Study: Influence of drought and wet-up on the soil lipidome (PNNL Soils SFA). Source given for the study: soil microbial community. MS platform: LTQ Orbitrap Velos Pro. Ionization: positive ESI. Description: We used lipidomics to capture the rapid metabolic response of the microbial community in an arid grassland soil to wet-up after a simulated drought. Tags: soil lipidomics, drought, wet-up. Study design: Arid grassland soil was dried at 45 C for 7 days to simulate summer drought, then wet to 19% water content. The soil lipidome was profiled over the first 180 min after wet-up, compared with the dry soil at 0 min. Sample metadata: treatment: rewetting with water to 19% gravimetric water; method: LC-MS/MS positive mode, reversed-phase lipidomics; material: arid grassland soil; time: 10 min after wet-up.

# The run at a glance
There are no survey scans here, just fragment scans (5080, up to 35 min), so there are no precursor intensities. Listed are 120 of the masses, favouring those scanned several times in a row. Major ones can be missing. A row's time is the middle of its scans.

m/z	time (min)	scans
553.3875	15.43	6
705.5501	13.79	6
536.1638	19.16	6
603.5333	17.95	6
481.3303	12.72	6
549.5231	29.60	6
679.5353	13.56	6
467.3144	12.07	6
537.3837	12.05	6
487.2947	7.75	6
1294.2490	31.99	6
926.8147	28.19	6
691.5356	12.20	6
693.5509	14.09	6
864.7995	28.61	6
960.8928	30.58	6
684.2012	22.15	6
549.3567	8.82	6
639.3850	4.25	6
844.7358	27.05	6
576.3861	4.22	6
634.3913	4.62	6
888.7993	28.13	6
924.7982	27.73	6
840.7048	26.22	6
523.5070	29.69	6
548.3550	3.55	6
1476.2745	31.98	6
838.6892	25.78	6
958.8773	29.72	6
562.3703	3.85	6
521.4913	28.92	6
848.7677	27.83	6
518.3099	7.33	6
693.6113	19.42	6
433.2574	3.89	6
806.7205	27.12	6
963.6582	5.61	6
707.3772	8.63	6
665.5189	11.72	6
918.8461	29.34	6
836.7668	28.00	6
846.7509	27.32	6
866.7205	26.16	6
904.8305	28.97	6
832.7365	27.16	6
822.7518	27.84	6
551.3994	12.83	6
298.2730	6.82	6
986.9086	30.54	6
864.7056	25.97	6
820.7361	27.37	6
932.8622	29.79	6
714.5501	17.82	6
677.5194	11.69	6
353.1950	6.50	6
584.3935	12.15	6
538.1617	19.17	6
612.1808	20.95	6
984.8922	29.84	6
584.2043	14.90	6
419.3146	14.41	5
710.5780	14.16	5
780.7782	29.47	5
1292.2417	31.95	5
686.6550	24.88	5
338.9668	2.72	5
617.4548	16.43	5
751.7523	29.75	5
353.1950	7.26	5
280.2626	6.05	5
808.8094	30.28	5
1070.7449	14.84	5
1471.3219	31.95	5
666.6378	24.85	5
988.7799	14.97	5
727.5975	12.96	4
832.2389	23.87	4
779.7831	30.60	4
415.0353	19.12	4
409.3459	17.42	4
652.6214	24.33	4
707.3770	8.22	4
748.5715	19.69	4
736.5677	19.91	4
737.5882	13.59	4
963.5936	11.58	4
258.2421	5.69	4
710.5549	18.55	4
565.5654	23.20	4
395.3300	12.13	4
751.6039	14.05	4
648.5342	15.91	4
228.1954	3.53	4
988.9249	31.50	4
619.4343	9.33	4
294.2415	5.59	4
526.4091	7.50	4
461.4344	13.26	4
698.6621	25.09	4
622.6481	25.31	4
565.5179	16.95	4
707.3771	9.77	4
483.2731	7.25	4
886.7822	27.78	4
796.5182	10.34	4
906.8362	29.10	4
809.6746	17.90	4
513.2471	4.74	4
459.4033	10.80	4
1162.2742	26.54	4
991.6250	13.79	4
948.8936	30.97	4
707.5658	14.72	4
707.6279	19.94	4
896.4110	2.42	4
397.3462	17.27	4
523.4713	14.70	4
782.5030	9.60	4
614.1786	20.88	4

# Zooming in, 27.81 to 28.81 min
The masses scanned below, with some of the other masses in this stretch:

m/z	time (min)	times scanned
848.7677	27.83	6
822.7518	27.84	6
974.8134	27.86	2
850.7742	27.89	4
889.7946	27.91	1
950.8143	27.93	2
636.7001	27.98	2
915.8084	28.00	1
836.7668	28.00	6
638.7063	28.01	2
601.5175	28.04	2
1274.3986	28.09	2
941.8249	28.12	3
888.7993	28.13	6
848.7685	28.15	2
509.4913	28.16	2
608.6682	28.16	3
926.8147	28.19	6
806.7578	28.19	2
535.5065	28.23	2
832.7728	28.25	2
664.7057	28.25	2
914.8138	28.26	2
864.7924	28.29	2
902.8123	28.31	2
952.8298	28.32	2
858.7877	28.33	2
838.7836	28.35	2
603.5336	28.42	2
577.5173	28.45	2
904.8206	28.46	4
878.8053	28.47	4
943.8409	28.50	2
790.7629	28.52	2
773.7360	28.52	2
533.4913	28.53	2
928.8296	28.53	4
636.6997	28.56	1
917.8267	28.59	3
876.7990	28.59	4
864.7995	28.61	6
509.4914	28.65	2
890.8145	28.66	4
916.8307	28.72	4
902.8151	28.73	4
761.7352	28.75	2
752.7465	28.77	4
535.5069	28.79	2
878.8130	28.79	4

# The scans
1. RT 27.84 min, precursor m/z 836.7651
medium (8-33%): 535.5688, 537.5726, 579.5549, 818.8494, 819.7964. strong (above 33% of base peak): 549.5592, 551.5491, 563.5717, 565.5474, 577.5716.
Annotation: The ion is C52H102NO6+. This scan alone may not settle the call.

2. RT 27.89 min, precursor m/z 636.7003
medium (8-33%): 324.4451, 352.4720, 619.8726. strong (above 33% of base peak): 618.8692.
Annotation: Reads as inorganic or metal-containing ion. This scan alone may not settle the call. Confidence 0.78.

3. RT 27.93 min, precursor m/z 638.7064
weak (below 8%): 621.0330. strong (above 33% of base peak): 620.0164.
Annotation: Reads as inorganic or metal-containing ion. This scan alone may not settle the call. Confidence 0.78.

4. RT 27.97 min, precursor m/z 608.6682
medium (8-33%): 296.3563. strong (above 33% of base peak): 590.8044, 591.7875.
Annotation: Reads as inorganic or metal-containing ion. This scan alone may not settle the call. Confidence 0.78.

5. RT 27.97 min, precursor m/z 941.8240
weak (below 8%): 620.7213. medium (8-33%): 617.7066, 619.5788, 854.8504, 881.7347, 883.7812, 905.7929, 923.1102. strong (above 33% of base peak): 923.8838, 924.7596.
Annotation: Tentative composition C59H109N2O6+. This ion alone may not settle the call.

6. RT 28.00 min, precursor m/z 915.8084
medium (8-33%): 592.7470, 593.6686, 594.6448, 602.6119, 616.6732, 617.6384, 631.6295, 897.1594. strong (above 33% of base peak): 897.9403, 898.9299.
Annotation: Tentative composition C57H107N2O6+. This ion alone may not settle the call.

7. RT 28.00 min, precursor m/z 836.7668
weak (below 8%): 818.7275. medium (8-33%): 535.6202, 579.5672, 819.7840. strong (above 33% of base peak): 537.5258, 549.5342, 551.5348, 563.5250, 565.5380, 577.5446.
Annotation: The ion is C52H102NO6+. This scan alone may not settle the call.

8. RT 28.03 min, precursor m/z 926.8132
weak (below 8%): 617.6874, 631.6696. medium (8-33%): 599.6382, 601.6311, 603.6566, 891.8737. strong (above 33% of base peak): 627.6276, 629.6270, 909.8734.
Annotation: Tentative composition C59H108NO6+. This scan alone may not settle the call.

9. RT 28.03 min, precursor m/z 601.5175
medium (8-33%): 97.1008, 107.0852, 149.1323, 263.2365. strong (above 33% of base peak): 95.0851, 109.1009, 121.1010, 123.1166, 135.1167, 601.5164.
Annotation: Tentative composition C39H69O4+. Confidence 0.85.
Fragment ions: 95.0851: C7H11+; 97.1008: C7H13+; 107.0852: C8H11+; 109.1009: C8H13+; 121.1010: C9H13+; 123.1166: C9H15+; 135.1167: C10H15+; 149.1323: C11H17+; 263.2365: C18H31O+; 601.5164: C39H69O4+ (precursor)

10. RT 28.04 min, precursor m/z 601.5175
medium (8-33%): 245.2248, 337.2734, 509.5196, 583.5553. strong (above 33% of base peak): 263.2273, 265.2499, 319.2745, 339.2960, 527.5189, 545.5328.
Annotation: Tentative composition C39H69O4+.

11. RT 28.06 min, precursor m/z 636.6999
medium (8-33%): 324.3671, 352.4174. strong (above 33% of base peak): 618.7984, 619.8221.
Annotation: Reads as inorganic or metal-containing ion. This scan alone may not settle the call. Confidence 0.78.

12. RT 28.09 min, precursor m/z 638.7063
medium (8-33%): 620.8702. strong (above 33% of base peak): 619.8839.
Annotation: Reads as inorganic or metal-containing ion. This scan alone may not settle the call. Confidence 0.78.

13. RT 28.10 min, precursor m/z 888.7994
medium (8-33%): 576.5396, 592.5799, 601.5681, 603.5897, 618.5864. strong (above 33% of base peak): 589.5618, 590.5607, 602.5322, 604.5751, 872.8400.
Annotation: Tentative composition C56H106NO6+. Confidence 0.80.
Fragment ions: 602.5322: C35H72NO6+

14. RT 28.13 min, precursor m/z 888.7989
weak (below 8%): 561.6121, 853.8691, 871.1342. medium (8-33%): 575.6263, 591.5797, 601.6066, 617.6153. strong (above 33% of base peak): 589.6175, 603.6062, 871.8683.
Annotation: Tentative composition C56H106NO6+.

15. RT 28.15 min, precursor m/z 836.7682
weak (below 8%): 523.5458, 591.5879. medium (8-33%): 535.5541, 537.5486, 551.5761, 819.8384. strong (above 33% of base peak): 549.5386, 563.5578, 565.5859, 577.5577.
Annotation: Tentative composition C52H102NO6+. This scan alone may not settle the call.

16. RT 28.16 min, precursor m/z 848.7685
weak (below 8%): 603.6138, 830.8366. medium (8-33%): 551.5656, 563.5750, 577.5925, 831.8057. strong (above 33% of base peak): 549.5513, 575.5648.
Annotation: Tentative composition C53H102NO6+.

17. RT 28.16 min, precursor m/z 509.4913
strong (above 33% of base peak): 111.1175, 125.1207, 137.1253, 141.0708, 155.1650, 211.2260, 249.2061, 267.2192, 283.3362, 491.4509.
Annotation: Tentative composition C33H65O3+. Much of the strong signal is not assigned to this ion.

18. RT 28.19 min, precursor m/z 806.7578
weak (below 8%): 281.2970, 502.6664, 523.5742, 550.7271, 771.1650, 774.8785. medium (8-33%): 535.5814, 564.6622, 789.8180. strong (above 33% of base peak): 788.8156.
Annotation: Tentative composition C51H100NO5+.

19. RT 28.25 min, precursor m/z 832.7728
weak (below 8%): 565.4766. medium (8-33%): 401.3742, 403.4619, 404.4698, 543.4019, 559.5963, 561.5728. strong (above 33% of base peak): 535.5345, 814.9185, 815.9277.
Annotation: Tentative composition C53H102NO5+. This scan alone may not settle the call.

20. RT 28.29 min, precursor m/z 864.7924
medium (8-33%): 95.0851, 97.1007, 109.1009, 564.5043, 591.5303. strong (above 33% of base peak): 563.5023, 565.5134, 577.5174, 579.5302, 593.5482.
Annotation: Fragments with one fitting formula: 109.1009 C8H13+, 97.1007 C7H13+, 95.0851 C7H11+.

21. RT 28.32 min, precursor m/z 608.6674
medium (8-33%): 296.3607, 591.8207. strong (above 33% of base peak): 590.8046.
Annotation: Reads as inorganic or metal-containing ion. Confidence 0.80.

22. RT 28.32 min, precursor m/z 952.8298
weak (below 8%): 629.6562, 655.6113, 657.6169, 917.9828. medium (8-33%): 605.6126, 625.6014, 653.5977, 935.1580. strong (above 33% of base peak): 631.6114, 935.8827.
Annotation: Tentative composition C61H110NO6+.

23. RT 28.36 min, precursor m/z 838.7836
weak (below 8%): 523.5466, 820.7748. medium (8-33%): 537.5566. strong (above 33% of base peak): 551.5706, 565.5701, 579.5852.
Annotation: Tentative composition C52H104NO6+. Much of the strong signal is not assigned to this ion.

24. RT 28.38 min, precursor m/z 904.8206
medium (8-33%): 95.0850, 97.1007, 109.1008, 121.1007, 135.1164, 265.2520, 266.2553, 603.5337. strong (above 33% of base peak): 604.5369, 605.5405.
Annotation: The ion is C57H108NO6+. The selected precursor is its M+2 isotope peak.

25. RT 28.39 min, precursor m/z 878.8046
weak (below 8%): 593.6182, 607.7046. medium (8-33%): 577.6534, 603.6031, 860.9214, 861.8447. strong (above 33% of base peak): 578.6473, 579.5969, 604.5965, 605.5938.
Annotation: The ion is C55H106NO6+. The selected precursor is its M+2 isotope peak.

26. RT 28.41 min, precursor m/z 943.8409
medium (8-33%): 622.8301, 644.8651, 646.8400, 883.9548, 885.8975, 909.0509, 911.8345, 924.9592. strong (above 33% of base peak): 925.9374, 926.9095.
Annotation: Tentative composition C59H111N2O6+. This ion alone may not settle the call.

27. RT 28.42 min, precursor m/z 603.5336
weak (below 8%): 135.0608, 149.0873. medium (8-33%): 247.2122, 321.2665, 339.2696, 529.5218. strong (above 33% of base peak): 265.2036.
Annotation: The ion is C39H71O4+. This scan alone may not settle the call. Much of the strong signal is not assigned to this ion.

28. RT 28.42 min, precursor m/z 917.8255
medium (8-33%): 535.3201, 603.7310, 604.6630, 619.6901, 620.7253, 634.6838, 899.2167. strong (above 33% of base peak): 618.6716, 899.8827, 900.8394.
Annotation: Tentative composition C57H109N2O6+. This ion alone may not settle the call.

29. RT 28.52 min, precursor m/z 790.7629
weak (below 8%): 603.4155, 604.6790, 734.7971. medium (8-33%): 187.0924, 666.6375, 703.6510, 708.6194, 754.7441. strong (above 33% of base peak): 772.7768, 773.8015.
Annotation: Tentative composition C51H100NO4+. This scan alone may not settle the call.

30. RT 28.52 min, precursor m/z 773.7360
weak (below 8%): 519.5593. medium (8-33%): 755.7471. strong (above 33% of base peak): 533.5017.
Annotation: Tentative composition C51H97O4+. This ion alone may not settle the call. Much of the strong signal is not assigned to this ion.

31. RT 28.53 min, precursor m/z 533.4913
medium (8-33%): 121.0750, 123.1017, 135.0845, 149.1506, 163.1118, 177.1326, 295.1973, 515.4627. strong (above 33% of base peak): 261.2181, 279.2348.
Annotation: Tentative composition C35H65O3+. This scan alone may not settle the call. Much of the strong signal is not assigned to this ion.

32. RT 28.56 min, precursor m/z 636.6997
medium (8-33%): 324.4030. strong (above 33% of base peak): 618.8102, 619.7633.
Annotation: Reads as inorganic or metal-containing ion. This scan alone may not settle the call. Confidence 0.78.

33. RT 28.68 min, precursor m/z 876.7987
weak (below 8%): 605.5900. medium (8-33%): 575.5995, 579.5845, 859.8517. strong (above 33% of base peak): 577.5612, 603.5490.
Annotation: Tentative composition C55H106NO6+. This scan alone may not settle the call.

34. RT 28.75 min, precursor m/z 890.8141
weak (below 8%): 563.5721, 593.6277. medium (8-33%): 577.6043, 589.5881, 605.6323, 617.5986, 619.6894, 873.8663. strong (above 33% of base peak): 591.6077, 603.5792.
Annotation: Ion C56H108NO6+, likely [M+NH4]+ of C56H104O6; structure open.

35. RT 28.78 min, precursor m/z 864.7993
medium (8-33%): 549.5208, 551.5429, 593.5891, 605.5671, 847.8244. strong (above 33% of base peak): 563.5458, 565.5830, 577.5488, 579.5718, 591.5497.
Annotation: Tentative composition C54H106NO6+.

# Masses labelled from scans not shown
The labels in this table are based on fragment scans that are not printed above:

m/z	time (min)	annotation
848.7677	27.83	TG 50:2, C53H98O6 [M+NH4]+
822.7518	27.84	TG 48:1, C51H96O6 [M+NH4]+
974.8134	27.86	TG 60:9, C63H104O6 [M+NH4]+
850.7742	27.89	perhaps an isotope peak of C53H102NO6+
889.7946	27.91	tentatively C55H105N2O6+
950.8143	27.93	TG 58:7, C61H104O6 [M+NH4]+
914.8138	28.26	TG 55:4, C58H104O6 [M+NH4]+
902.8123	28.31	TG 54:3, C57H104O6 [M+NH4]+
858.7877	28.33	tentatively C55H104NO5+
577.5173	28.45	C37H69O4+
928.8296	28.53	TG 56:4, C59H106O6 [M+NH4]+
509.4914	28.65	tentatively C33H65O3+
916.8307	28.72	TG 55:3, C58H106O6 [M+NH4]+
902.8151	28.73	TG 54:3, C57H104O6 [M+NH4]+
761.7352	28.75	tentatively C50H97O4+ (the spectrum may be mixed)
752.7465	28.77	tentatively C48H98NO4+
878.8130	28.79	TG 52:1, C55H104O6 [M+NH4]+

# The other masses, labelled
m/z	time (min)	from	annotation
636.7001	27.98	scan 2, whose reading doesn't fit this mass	unlabelled
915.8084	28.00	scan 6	tentatively C57H107N2O6+
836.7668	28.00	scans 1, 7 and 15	probably C52H102NO6+
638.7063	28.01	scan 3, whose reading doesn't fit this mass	unlabelled
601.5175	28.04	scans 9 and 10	tentatively C39H69O4+
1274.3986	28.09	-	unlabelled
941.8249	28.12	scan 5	tentatively C59H109N2O6+
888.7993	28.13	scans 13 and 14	tentatively C56H106NO6+
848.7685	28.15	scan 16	tentatively C53H102NO6+
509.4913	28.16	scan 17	tentatively C33H65O3+ (the spectrum may be mixed)
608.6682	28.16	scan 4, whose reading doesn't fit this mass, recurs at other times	unlabelled (perhaps background, or a peak's tail)
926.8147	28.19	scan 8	tentatively C59H108NO6+
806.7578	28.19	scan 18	tentatively C51H100NO5+
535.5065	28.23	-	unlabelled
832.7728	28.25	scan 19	tentatively C53H102NO5+
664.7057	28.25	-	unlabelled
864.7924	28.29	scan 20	unlabelled
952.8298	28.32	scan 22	tentatively C61H110NO6+
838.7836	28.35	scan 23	tentatively C52H104NO6+ (the spectrum may be mixed)
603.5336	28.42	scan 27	probably C39H71O4+ (the spectrum may be mixed)
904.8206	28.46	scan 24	perhaps an isotope peak of C57H108NO6+
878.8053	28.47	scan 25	perhaps an isotope peak of C55H106NO6+
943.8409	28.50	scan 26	tentatively C59H111N2O6+
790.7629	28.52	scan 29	tentatively C51H100NO4+
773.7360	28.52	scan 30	tentatively C51H97O4+ (the spectrum may be mixed)
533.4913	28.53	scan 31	tentatively C35H65O3+ (the spectrum may be mixed)
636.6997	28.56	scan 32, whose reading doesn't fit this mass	unlabelled
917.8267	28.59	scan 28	tentatively C57H109N2O6+
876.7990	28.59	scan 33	tentatively C55H106NO6+
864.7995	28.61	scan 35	tentatively C54H106NO6+
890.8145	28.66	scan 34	probably C56H104O6 [M+NH4]+
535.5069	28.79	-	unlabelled